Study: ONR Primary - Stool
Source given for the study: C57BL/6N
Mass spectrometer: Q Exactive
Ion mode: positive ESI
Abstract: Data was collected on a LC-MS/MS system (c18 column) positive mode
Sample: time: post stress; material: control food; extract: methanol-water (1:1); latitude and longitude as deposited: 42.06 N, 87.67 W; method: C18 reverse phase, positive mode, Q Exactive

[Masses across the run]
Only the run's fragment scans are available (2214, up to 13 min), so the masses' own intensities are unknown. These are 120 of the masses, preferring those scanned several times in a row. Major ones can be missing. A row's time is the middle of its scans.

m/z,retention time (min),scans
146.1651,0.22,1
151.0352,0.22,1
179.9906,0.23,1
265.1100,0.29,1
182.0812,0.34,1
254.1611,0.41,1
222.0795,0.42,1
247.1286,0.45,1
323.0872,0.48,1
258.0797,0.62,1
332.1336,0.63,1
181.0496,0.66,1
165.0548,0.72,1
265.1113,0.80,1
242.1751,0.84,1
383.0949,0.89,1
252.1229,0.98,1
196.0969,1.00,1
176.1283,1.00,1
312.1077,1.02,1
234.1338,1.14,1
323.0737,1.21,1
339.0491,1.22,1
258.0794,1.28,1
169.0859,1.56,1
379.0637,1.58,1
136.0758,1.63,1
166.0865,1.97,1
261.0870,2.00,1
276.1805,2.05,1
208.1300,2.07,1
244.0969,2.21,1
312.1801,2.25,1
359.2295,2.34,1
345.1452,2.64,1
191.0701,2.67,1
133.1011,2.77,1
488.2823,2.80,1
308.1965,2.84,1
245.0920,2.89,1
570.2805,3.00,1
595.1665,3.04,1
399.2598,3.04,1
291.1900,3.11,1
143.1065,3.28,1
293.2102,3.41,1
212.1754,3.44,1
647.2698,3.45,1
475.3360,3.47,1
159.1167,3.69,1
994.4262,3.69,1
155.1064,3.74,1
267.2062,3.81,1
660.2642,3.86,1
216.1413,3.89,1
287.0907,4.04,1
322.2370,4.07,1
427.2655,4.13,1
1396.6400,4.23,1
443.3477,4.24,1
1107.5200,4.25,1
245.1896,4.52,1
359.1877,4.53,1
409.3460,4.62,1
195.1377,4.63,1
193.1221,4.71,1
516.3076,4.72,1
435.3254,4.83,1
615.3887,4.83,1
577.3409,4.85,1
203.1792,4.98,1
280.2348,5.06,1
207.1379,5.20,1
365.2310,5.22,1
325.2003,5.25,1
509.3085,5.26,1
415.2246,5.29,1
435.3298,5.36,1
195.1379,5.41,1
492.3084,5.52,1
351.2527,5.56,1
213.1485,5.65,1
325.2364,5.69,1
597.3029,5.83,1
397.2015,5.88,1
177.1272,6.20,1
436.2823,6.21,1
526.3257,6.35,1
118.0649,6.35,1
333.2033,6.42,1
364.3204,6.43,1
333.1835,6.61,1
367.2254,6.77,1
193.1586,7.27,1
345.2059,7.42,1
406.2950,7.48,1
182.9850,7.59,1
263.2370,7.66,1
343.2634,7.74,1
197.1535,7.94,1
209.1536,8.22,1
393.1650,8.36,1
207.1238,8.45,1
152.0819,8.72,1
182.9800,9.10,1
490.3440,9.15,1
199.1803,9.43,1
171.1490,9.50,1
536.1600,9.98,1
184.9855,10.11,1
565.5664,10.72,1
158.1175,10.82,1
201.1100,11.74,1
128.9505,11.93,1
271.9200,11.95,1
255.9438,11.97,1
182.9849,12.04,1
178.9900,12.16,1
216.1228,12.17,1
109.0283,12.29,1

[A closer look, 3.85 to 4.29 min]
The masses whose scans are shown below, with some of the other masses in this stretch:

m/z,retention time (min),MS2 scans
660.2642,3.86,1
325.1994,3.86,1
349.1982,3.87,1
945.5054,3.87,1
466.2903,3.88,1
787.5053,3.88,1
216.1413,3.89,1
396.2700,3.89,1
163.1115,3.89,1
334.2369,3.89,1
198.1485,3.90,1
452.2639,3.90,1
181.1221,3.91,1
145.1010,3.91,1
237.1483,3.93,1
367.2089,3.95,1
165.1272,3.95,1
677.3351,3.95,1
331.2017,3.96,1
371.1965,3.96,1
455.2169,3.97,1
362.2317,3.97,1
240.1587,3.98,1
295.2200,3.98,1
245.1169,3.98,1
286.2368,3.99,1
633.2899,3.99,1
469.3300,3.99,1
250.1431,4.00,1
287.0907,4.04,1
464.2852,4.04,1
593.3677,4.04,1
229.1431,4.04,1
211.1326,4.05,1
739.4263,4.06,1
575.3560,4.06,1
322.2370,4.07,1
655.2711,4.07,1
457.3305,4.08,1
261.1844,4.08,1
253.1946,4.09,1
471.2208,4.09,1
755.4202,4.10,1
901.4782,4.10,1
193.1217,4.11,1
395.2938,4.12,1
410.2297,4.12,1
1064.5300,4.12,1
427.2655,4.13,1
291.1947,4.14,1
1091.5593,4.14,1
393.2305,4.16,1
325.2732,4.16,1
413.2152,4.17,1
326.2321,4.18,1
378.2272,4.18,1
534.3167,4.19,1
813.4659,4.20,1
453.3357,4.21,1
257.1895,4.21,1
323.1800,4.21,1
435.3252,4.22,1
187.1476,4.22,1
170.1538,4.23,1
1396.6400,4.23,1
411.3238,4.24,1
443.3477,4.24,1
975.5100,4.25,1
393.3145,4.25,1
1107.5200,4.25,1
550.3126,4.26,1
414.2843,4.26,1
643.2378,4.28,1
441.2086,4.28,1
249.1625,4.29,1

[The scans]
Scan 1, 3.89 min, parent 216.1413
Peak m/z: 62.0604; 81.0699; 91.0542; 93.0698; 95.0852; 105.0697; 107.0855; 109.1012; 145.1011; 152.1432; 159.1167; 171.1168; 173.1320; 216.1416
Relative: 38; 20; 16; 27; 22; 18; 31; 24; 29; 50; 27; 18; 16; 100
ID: Ion C11H22NOS+, likely [M+H]+ of C11H21NOS; structure open.
Peaks:
- 62.0604: C2H8NO+
- 81.0699: C6H9+
- 91.0542: C7H7+
- 93.0698: C7H9+
- 95.0852: C7H11+
- 105.0697: C8H9+
- 107.0855: C8H11+
- 109.1012: C8H13+
- 152.1432: C10H18N+ (loss of CH4OS)
- 216.1416: precursor

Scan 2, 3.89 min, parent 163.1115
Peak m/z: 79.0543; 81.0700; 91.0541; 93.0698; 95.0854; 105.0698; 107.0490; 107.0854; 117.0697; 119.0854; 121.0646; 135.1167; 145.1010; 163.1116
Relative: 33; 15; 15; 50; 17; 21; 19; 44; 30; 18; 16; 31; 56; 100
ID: Level 3: related to the [M+H-2H2O]+ ion of Dihydrojasmonic Acid, CCCCCC1C(=O)CCC1CC(=O)O, with -CH2 (-14.0157 Da). Ion formula C11H15O+. Treat the relationship as a lead only.
Peaks:
- 79.0543: C6H7+ (loss of C5H8O)
- 81.0700: C6H9+ (loss of C5H6O)
- 91.0541: C7H7+ (loss of C4H8O)
- 93.0698: C7H9+ (loss of C4H6O)
- 95.0854: C7H11+ (loss of C4H4O)
- 105.0698: C8H9+ (loss of C3H6O)
- 107.0490: C7H7O+ (loss of C4H8)
- 107.0854: C8H11+ (loss of C3H4O)
- 117.0697: C9H9+ (loss of C2H6O)
- 119.0854: C9H11+ (loss of C2H4O)
- 121.0646: C8H9O+ (loss of C3H6)
- 135.1167: C10H15+ (loss of CO)
- 145.1010: C11H13+ (loss of H2O)
- 163.1116: precursor

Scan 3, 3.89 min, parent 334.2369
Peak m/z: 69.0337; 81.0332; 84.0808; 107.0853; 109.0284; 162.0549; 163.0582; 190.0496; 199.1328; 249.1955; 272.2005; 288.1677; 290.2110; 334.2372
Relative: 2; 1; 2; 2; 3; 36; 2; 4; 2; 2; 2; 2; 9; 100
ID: Composition C20H32NO3+; not identified further.
Peaks:
- 69.0337: C4H5O+
- 84.0808: C5H10N+
- 107.0853: C8H11+
- 109.0284: C6H5O2+
- 162.0549: C9H8NO2+
- 199.1328: C11H19O3+
- 272.2005: C18H26NO+ (loss of C2H6O2)
- 290.2110: C18H28NO2+ (loss of C2H4O)
- 334.2372: precursor

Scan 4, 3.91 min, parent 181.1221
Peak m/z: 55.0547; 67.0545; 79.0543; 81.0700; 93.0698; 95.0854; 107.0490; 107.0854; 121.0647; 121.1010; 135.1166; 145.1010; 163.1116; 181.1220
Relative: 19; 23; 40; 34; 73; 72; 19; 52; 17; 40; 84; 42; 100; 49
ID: Ion C11H17O2+, likely [M+H]+ of C11H16O2; structure open.
Peaks:
- 55.0547: C4H7+
- 67.0545: C5H7+
- 79.0543: C6H7+
- 81.0700: C6H9+
- 93.0698: C7H9+ (loss of C4H8O2)
- 95.0854: C7H11+ (loss of C4H6O2)
- 107.0490: C7H7O+ (loss of C4H10O)
- 107.0854: C8H11+ (loss of C3H6O2)
- 121.0647: C8H9O+ (loss of C3H8O)
- 121.1010: C9H13+ (loss of C2H4O2)
- 135.1166: C10H15+ (loss of CH2O2)
- 145.1010: C11H13+ (loss of 2 H2O)
- 163.1116: C11H15O+ (loss of H2O)
- 181.1220: precursor

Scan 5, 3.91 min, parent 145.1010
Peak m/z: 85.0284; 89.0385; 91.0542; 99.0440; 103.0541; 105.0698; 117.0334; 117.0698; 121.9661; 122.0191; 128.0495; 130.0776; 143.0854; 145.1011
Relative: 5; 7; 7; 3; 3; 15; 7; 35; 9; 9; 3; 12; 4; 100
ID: Composition C11H13+; not identified further.
Peaks:
- 89.0385: C7H5+ (loss of C4H8)
- 91.0542: C7H7+ (loss of C4H6)
- 103.0541: C8H7+ (loss of C3H6)
- 105.0698: C8H9+ (loss of C3H4)
- 117.0698: C9H9+ (loss of C2H4)
- 130.0776: C10H10+•
- 145.1011: precursor

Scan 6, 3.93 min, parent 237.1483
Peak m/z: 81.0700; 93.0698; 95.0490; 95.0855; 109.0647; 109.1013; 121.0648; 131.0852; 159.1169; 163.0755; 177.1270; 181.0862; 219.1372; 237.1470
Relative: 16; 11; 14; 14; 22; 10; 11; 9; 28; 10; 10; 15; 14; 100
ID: Ion C14H21O3+, likely [M+H]+ of C14H20O3; structure open.
Peaks:
- 81.0700: C6H9+
- 93.0698: C7H9+
- 95.0490: C6H7O+
- 95.0855: C7H11+
- 109.0647: C7H9O+
- 109.1013: C8H13+
- 121.0648: C8H9O+
- 131.0852: C10H11+
- 159.1169: C12H15+ (loss of C2H6O3)
- 163.0755: C10H11O2+ (loss of C4H10O)
- 177.1270: C12H17O+ (loss of C2H4O2)
- 181.0862: C10H13O3+ (loss of C4H8)
- 219.1372: C14H19O2+ (loss of H2O)
- 237.1470: precursor

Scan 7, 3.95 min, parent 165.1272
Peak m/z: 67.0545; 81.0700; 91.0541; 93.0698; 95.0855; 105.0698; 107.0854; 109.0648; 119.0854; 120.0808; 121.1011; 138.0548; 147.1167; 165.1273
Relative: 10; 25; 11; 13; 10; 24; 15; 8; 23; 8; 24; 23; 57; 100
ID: Precursor ion composition C11H17O+; no structure assigned.
Peaks:
- 67.0545: C5H7+ (loss of C6H10O)
- 81.0700: C6H9+ (loss of C5H8O)
- 91.0541: C7H7+ (loss of C4H10O)
- 93.0698: C7H9+ (loss of C4H8O)
- 95.0855: C7H11+ (loss of C4H6O)
- 105.0698: C8H9+ (loss of C3H8O)
- 107.0854: C8H11+ (loss of C3H6O)
- 109.0648: C7H9O+ (loss of C4H8)
- 119.0854: C9H11+ (loss of C2H6O)
- 121.1011: C9H13+ (loss of C2H4O)
- 147.1167: C11H15+ (loss of H2O)
- 165.1273: precursor

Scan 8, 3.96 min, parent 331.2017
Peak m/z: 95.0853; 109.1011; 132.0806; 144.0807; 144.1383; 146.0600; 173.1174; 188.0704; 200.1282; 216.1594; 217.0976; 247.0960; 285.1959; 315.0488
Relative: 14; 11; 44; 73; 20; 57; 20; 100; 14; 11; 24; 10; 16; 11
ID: Best ion formula, uncertain: C19H27N2O3+.
Peaks:
- 95.0853: C7H11+
- 109.1011: C8H13+
- 132.0806: C9H10N+
- 144.0807: C10H10N+
- 144.1383: C8H18NO+
- 146.0600: C9H8NO+
- 173.1174: C9H17O3+
- 188.0704: C11H10NO2+
- 200.1282: C10H18NO3+
- 216.1594: C11H22NO3+
- 217.0976: C12H13N2O2+
- 285.1959: C18H25N2O+ (loss of CH2O2)

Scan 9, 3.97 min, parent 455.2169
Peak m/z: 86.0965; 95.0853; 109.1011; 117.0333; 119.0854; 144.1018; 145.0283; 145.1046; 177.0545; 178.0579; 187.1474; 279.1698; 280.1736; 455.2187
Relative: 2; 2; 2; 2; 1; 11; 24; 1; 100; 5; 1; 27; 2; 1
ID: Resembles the [M+H]+ spectrum of Diferuloyl putrescine (COc1cc(C=CC(=O)NCCCCNC(=O)C=Cc2ccc(O)c(OC)c2)ccc1O, m/z 441.2020); the precursor differs by +CH2. That gives C25H30N2O6 ([M+H]+). Suggests one more CH2 (methylated form or homolog). The scaffold is a hypothesis.
Peaks:
- 117.0333: C8H5O+
- 145.0283: C9H5O2+
- 177.0545: C10H9O3+
- 279.1698: C15H23N2O3+
- 455.2187: precursor

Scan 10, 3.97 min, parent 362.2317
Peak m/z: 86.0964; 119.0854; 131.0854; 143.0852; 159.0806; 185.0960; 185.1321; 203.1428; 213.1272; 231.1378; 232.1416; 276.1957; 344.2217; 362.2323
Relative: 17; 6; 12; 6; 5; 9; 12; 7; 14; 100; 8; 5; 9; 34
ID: Ion C21H32NO4+, likely [M+H]+ of C21H31NO4; structure open.
Peaks:
- 86.0964: C5H12N+
- 119.0854: C9H11+
- 131.0854: C10H11+
- 143.0852: C11H11+
- 159.0806: C11H11O+
- 185.0960: C13H13O+
- 185.1321: C14H17+
- 203.1428: C14H19O+
- 213.1272: C15H17O+
- 231.1378: C15H19O2+
- 276.1957: C17H26NO2+ (loss of C4H6O2)
- 344.2217: C21H30NO3+ (loss of H2O)
- 362.2323: precursor

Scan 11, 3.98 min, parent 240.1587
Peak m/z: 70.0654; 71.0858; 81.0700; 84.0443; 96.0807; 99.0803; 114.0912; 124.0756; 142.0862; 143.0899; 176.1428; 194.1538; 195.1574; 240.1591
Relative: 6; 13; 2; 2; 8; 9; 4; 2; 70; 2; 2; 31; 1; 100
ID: Ion C13H22NO3+, likely [M+H]+ of C13H21NO3; structure open.
Peaks:
- 70.0654: C4H8N+
- 71.0858: C5H11+
- 96.0807: C6H10N+
- 99.0803: C6H11O+
- 114.0912: C6H12NO+
- 142.0862: C7H12NO2+ (loss of C6H10O)
- 194.1538: C12H20NO+ (loss of CH2O2)
- 240.1591: precursor

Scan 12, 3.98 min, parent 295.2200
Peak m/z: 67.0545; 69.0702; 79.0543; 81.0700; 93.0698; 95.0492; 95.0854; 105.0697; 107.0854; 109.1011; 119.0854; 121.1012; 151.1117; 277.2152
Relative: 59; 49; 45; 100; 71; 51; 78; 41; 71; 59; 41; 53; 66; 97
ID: Fragments with one fitting formula: 121.1012 C9H13+, 119.0854 C9H11+, 109.1011 C8H13+, 107.0854 C8H11+, 105.0697 C8H9+, 95.0854 C7H11+, 95.0492 C6H7O+, 93.0698 C7H9+, 81.0700 C6H9+, 79.0543 C6H7+, 69.0702 C5H9+, 67.0545 C5H7+.

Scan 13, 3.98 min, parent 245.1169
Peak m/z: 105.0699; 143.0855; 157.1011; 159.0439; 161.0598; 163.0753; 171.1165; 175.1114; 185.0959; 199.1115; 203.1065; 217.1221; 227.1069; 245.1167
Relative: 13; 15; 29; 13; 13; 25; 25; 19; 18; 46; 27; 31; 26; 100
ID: Precursor ion composition C15H17O3+; no structure assigned.
Peaks:
- 105.0699: C8H9+
- 143.0855: C11H11+
- 157.1011: C12H13+ (loss of C3H4O3)
- 159.0439: C10H7O2+ (loss of C5H10O)
- 161.0598: C10H9O2+ (loss of C5H8O)
- 163.0753: C10H11O2+ (loss of C5H6O)
- 171.1165: C13H15+ (loss of C2H2O3)
- 175.1114: C12H15O+ (loss of C3H2O2)
- 185.0959: C13H13O+ (loss of C2H4O2)
- 199.1115: C14H15O+ (loss of CH2O2)
- 203.1065: C13H15O2+ (loss of C2H2O)
- 217.1221: C14H17O2+ (loss of CO)
- 227.1069: C15H15O2+ (loss of H2O)
- 245.1167: precursor

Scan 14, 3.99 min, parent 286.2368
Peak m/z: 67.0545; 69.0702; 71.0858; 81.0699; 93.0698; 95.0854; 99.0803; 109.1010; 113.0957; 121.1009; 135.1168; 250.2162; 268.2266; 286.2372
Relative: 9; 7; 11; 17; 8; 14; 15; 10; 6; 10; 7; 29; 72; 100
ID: Composition C16H32NO3+; not identified further.
Peaks:
- 67.0545: C5H7+
- 69.0702: C5H9+
- 71.0858: C5H11+
- 81.0699: C6H9+
- 93.0698: C7H9+
- 95.0854: C7H11+
- 99.0803: C6H11O+
- 109.1010: C8H13+
- 113.0957: C7H13O+
- 121.1009: C9H13+
- 135.1168: C10H15+
- 250.2162: C16H28NO+ (loss of 2 H2O)
- 268.2266: C16H30NO2+ (loss of H2O)
- 286.2372: precursor

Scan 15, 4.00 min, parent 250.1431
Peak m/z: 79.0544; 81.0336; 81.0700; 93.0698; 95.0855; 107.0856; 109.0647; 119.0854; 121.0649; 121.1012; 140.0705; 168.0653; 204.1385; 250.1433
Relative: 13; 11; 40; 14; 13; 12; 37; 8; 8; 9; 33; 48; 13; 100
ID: Composition C14H20NO3+; not identified further.
Peaks:
- 79.0544: C6H7+
- 81.0336: C5H5O+
- 81.0700: C6H9+
- 93.0698: C7H9+
- 95.0855: C7H11+
- 107.0856: C8H11+
- 109.0647: C7H9O+
- 119.0854: C9H11+
- 121.0649: C8H9O+
- 121.1012: C9H13+
- 140.0705: C7H10NO2+
- 168.0653: C8H10NO3+ (loss of C6H10)
- 204.1385: C13H18NO+ (loss of CH2O2)
- 250.1433: precursor

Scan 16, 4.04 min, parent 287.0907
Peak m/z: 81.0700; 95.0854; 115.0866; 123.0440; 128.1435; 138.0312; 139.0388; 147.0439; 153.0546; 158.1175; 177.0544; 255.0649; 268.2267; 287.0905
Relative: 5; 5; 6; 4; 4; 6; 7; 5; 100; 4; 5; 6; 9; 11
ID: Ion C16H15O5+, likely [M+H]+ of C16H14O5; structure open.
Peaks:
- 81.0700: C6H9+
- 123.0440: C7H7O2+
- 139.0388: C7H7O3+
- 147.0439: C9H7O2+
- 153.0546: C8H9O3+
- 177.0544: C10H9O3+
- 255.0649: C15H11O4+ (loss of CH4O)
- 287.0905: precursor
Structure candidates for C16H14O5 [M+H]+, most likely first:
- Nissolin, COc1c(O)ccc2c1OC1c3ccc(O)cc3OCC21, p=18%
- Kushenin, COc1cc2c(cc1O)OC1c3ccc(O)cc3OCC21, p=5%
- Vesticarpan, COc1ccc2c(c1O)OC1c3ccc(O)cc3OCC21, p=4%
- none of these, p=73%

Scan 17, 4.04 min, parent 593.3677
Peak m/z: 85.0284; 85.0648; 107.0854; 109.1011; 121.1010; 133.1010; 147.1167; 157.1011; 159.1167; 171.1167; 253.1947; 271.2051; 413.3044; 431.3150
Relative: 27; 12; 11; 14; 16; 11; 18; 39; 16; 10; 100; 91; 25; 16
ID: Ion C33H53O9+, likely [M+H]+ of C33H52O9; structure open. Class: Steroids and steroid derivatives.
Peaks:
- 85.0284: C4H5O2+
- 85.0648: C5H9O+
- 107.0854: C8H11+
- 109.1011: C8H13+
- 121.1010: C9H13+
- 133.1010: C10H13+
- 147.1167: C11H15+
- 157.1011: C12H13+
- 159.1167: C12H15+
- 171.1167: C13H15+
- 253.1947: C19H25+
- 271.2051: C19H27O+
- 413.3044: C27H41O3+
- 431.3150: C27H43O4+

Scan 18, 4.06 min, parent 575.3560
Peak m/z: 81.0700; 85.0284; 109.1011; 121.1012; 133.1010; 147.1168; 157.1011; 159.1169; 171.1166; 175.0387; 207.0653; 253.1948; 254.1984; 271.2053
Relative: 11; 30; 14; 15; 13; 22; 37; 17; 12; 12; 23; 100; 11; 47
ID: Comes out with scan 17, and together they fit one molecule, C33H52O9, as [M+H]+ there and [M+H-H2O]+ here. Going by this scan only: [M+H]+ of C33H50O8; a weak lead is C=C1CCC2(OC1)OC1CC3C4CC=C5CC(OC6OC(CO)C(O)C(O)C6O)CCC5(C)C4CCC3(C)C1C2C or something close to it.
Peaks:
- 81.0700: C6H9+
- 85.0284: C4H5O2+
- 109.1011: C8H13+
- 121.1012: C9H13+
- 133.1010: C10H13+
- 147.1168: C11H15+
- 157.1011: C12H13+
- 159.1169: C12H15+
- 171.1166: C13H15+
- 175.0387: C10H7O3+
- 207.0653: C11H11O4+
- 253.1948: C19H25+
- 271.2053: C19H27O+
Structure candidates for C33H50O8 [M+H]+, most likely first:
- C=C1CCC2(OC1)OC1CC3C4CC=C5CC(OC6OC(CO)C(O)C(O)C6O)CCC5(C)C4CCC3(C)C1C2C, p=19%
- none of these, p=81%

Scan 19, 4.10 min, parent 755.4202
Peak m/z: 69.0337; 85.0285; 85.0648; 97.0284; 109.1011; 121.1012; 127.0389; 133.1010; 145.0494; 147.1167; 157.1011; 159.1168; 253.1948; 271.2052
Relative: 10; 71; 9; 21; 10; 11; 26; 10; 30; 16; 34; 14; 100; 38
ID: Ion C39H63O14+, likely [M+H]+ of C39H62O14; structure open.
Peaks:
- 69.0337: C4H5O+
- 85.0285: C4H5O2+
- 85.0648: C5H9O+
- 97.0284: C5H5O2+
- 109.1011: C8H13+
- 121.1012: C9H13+
- 127.0389: C6H7O3+
- 133.1010: C10H13+
- 145.0494: C6H9O4+
- 147.1167: C11H15+
- 157.1011: C12H13+
- 159.1168: C12H15+
- 253.1948: C19H25+
- 271.2052: C19H27O+

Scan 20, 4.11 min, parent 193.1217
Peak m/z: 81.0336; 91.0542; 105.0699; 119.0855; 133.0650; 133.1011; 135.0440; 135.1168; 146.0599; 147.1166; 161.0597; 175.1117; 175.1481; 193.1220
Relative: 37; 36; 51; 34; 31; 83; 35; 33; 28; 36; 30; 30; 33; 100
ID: [M+H-H2O]+ of C12H18O3; a weak lead is Jasmonic acid, CCC=CCC1C(=O)CCC1CC(=O)O or something close to it. This scan alone may not settle the call.
Peaks:
- 81.0336: C5H5O+
- 91.0542: C7H7+
- 105.0699: C8H9+ (loss of C4H8O2)
- 119.0855: C9H11+ (loss of C3H6O2)
- 133.0650: C9H9O+ (loss of C3H8O)
- 133.1011: C10H13+ (loss of C2H4O2)
- 135.0440: C8H7O2+ (loss of C4H10)
- 135.1168: C10H15+ (loss of C2H2O2)
- 147.1166: C11H15+ (loss of CH2O2)
- 175.1117: C12H15O+ (loss of H2O)
- 193.1220: precursor
Structure candidates for C12H18O3 [M+H-H2O]+, most likely first:
- Jasmonic acid, CCC=CCC1C(=O)CCC1CC(=O)O, p=22%
- none of these, p=78%

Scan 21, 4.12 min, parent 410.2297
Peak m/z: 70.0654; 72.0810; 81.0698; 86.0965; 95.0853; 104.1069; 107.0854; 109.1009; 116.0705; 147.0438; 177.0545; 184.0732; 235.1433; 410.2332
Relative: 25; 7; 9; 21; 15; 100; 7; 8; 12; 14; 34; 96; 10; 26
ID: LPC 10:1, C18H36NO7P, [M+H]+; lysophosphatidylcholine by its class-specific fragments.
Peaks:
- 70.0654: C4H8N+
- 72.0810: C4H10N+
- 81.0698: C6H9+
- 86.0965: C5H12N+
- 95.0853: C7H11+
- 104.1069: C5H14NO+
- 107.0854: C8H11+
- 109.1009: C8H13+
- 116.0705: C5H10NO2+
- 147.0438: C9H7O2+
- 177.0545: C10H9O3+
- 184.0732: C5H15NO4P+
- 410.2332: precursor

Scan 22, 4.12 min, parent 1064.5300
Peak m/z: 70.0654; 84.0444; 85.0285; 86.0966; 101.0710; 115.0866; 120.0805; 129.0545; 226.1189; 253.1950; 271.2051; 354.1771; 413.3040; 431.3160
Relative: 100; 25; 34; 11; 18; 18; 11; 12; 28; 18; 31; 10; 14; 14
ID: Best ion formula, uncertain: C53H70N13O11+.
Peaks:
- 70.0654: C4H8N+
- 84.0444: C4H6NO+
- 85.0285: C4H5O2+
- 86.0966: C5H12N+
- 101.0710: C4H9N2O+
- 115.0866: C5H11N2O+
- 120.0805: C8H10N+
- 129.0545: C6H9O3+
- 226.1189: C10H16N3O3+
- 253.1950: C19H25+
- 271.2051: C19H27O+

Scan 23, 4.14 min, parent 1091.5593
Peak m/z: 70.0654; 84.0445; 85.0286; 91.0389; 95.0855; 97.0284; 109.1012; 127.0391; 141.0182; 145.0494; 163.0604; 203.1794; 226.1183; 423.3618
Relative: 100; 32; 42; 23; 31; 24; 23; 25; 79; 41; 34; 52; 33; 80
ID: Fragments with one fitting formula: 127.0391 C6H7O3+, 109.1012 C8H13+, 97.0284 C5H5O2+, 95.0855 C7H11+, 91.0389 C3H7O3+, 85.0286 C4H5O2+, 84.0445 C4H6NO+, 70.0654 C4H8N+.

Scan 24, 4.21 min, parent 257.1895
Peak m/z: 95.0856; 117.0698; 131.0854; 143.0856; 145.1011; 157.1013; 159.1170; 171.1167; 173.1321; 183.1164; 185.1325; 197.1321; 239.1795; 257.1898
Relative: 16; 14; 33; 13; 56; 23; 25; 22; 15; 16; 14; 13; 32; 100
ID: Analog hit: Dehydroepiandrosterone | CC12CCC3C(CC=C4CC(O)CCC43C)C1CCC2=O | [M+H-H2O]+ | delta -14.0157 | -CH2. Ion formula C18H25O+. The formula is firmer than the structure.
Peaks:
- 95.0856: C7H11+
- 117.0698: C9H9+
- 131.0854: C10H11+
- 143.0856: C11H11+
- 145.1011: C11H13+
- 157.1013: C12H13+
- 159.1170: C12H15+ (loss of C6H10O)
- 171.1167: C13H15+ (loss of C5H10O)
- 173.1321: C13H17+ (loss of C5H8O)
- 183.1164: C14H15+ (loss of C4H10O)
- 185.1325: C14H17+ (loss of C4H8O)
- 197.1321: C15H17+ (loss of C3H8O)
- 239.1795: C18H23+ (loss of H2O)
- 257.1898: precursor

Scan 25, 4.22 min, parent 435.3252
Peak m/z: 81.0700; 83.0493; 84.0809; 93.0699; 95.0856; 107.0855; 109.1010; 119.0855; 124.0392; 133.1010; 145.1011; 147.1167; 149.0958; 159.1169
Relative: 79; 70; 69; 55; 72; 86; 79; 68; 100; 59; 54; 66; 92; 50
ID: Tentative formulas, best first: C22H47N2O4S+ 0.10. Fragments with one fitting formula: 159.1169 C12H15+, 147.1167 C11H15+, 145.1011 C11H13+, 133.1010 C10H13+, 124.0392 C6H6NO2+, 119.0855 C9H11+, 109.1010 C8H13+, 107.0855 C8H11+, 95.0856 C7H11+, 93.0699 C7H9+, 84.0809 C5H10N+, 83.0493 C5H7O+, 81.0700 C6H9+.

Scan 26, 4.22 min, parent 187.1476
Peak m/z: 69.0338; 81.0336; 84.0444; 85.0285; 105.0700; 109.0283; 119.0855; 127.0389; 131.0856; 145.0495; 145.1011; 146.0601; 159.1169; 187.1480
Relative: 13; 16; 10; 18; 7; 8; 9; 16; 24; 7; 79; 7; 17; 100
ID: Best ion formula, uncertain: C14H19+.
Peaks:
- 105.0700: C8H9+ (loss of C6H10)
- 119.0855: C9H11+ (loss of C5H8)
- 131.0856: C10H11+ (loss of C4H8)
- 145.1011: C11H13+ (loss of C3H6)
- 159.1169: C12H15+ (loss of C2H4)
- 187.1480: precursor

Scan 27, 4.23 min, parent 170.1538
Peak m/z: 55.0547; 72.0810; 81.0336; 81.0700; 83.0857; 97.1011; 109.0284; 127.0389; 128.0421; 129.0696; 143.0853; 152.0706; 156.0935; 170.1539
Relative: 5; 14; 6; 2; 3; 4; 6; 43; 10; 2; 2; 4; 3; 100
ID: Composition C10H20NO+; not identified further.

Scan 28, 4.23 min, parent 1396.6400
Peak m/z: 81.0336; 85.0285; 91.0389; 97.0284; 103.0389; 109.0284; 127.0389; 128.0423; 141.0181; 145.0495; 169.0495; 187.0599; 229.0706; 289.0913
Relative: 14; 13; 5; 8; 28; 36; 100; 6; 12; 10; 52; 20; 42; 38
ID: Fragments with one fitting formula: 127.0389 C6H7O3+, 109.0284 C6H5O2+, 103.0389 C4H7O3+, 97.0284 C5H5O2+, 91.0389 C3H7O3+, 85.0285 C4H5O2+, 81.0336 C5H5O+.

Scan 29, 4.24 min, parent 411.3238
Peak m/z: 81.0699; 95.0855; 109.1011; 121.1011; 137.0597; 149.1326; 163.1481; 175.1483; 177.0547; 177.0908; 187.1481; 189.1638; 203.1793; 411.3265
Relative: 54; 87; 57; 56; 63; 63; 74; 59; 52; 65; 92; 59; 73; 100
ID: Fragments with one fitting formula: 163.1481 C12H19+, 149.1326 C11H17+, 121.1011 C9H13+, 109.1011 C8H13+, 95.0855 C7H11+, 81.0699 C6H9+.

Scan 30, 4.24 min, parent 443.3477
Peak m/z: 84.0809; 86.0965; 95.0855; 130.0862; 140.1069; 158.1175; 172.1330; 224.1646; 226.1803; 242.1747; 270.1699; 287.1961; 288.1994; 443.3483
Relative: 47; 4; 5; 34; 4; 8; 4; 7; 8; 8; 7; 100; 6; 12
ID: Best ion formula, uncertain: C24H47N2O5+. This scan alone may not settle the call.
Peaks:
- 84.0809: C5H10N+
- 86.0965: C5H12N+
- 95.0855: C7H11+
- 130.0862: C6H12NO2+
- 158.1175: C8H16NO2+
- 172.1330: C9H18NO2+
- 224.1646: C13H22NO2+
- 226.1803: C13H24NO2+
- 242.1747: C13H24NO3+
- 270.1699: C14H24NO4+
- 287.1961: C14H27N2O4+
- 443.3483: precursor

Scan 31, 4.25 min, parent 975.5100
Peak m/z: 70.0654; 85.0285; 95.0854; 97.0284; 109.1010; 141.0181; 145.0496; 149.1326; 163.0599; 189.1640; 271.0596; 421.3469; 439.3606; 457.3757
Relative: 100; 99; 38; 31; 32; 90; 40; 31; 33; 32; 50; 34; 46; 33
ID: Fragments with one fitting formula: 149.1326 C11H17+, 145.0496 C6H9O4+, 109.1010 C8H13+, 97.0284 C5H5O2+, 95.0854 C7H11+, 85.0285 C4H5O2+, 70.0654 C4H8N+.

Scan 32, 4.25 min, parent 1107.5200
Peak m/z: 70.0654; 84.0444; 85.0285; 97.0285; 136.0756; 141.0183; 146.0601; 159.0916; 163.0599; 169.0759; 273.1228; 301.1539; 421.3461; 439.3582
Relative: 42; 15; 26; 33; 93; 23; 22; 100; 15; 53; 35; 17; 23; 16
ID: Best ion formula, uncertain: C56H71N10O14+.
Peaks:
- 70.0654: C4H8N+
- 84.0444: C4H6NO+
- 85.0285: C4H5O2+
- 97.0285: C5H5O2+
- 136.0756: C8H10NO+
- 141.0183: C6H5O4+
- 146.0601: C9H8NO+
- 159.0916: C10H11N2+
- 163.0599: C6H11O5+
- 169.0759: C11H9N2+
- 273.1228: C15H17N2O3+
- 301.1539: C17H21N2O3+
- 421.3461: C30H45O+

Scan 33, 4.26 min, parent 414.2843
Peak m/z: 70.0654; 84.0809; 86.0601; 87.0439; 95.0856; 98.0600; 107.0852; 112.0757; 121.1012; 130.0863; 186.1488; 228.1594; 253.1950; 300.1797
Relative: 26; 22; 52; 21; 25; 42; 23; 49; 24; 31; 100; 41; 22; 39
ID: Best ion formula, uncertain: C22H40NO6+.
Peaks:
- 70.0654: C4H8N+
- 84.0809: C5H10N+
- 86.0601: C4H8NO+
- 87.0439: C4H7O2+
- 95.0856: C7H11+
- 98.0600: C5H8NO+
- 107.0852: C8H11+
- 112.0757: C6H10NO+
- 121.1012: C9H13+
- 130.0863: C6H12NO2+
- 186.1488: C10H20NO2+
- 228.1594: C12H22NO3+
- 253.1950: C19H25+
- 300.1797: C15H26NO5+

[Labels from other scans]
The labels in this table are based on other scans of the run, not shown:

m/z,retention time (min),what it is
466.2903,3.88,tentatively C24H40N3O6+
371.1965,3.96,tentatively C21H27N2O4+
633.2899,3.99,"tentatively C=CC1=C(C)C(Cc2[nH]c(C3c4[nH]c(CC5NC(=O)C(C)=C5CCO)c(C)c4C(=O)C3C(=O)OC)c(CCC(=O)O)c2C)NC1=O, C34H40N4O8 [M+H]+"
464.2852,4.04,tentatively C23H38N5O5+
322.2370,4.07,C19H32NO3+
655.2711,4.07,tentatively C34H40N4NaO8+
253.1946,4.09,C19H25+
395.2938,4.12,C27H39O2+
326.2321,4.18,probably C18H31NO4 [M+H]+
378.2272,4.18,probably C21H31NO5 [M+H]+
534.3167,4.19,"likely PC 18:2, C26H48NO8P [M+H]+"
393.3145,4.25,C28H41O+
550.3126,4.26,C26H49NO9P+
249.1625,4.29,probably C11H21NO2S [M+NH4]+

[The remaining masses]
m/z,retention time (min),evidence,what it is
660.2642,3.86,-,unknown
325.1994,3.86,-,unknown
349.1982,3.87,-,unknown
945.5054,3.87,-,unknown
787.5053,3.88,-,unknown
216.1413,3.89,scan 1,probably C11H21NOS [M+H]+
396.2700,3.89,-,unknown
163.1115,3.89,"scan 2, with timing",probably [M+H-H2O]+ of the molecule that gives 181.1221 (C11H16O2)
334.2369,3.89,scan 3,C20H32NO3+
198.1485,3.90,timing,probably [M+NH4]+ of the molecule that gives 181.1221 (C11H16O2)
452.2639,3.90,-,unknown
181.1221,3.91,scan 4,probably C11H16O2 [M+H]+
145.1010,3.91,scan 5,C11H13+
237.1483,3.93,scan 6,probably C14H20O3 [M+H]+
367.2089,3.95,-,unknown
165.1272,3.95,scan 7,C11H17O+
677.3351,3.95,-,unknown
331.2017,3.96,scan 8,tentatively C19H27N2O3+
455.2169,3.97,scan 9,probably C25H30N2O6 [M+H]+
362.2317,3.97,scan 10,probably C21H31NO4 [M+H]+
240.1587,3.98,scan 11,probably C13H21NO3 [M+H]+
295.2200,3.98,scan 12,unknown
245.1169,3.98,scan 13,C15H17O3+
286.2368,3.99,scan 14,C16H32NO3+
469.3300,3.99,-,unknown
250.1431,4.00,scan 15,C14H20NO3+
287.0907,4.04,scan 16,probably C16H14O5 [M+H]+
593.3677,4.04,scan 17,probably C33H52O9 [M+H]+
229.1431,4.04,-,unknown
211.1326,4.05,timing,probably [M+H]+ of the molecule that gives 193.1217 (tentatively Jasmonic acid or an isomer)
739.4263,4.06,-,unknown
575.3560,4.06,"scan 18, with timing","tentatively C=C1CCC2(OC1)OC1CC3C4CC=C5CC(OC6OC(CO)C(O)C(O)C6O)CCC5(C)C4CCC3(C)C1C2C or an isomer, C33H50O8 [M+H]+, though it may just be [M+H-H2O]+ of the molecule that gives 593.3677 (C33H52O9)"
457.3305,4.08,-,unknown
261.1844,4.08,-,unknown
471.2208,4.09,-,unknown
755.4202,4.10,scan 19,probably C39H62O14 [M+H]+
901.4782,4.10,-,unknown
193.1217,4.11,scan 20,"tentatively Jasmonic acid or an isomer, C12H18O3 [M+H-H2O]+"
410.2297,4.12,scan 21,"LPC 10:1, C18H36NO7P [M+H]+"
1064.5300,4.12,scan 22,tentatively C53H70N13O11+
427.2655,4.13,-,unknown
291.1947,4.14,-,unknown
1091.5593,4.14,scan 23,unknown
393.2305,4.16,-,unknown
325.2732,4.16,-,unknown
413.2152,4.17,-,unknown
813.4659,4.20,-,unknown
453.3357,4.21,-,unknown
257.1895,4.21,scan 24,C18H25O+
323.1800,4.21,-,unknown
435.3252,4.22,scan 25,unknown
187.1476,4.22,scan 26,tentatively C14H19+
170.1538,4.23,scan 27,probably C10H20NO+
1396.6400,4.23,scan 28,unknown
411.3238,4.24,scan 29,unknown
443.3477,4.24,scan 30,tentatively C24H47N2O5+
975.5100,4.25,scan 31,unknown
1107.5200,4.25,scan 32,tentatively C56H71N10O14+
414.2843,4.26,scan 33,tentatively C22H40NO6+
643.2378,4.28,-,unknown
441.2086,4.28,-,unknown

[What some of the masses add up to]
- At 3.91 min, 3 masses probably come from one molecule, C11H16O2: 181.1221 [M+H]+, 198.1485 [M+NH4]+ and 163.1115 [M+H-H2O]+.
- At 4.11 min, 2 masses probably come from one molecule, tentatively Jasmonic acid or an isomer (C12H18O3): 193.1217 [M+H-H2O]+ and 211.1326 [M+H]+.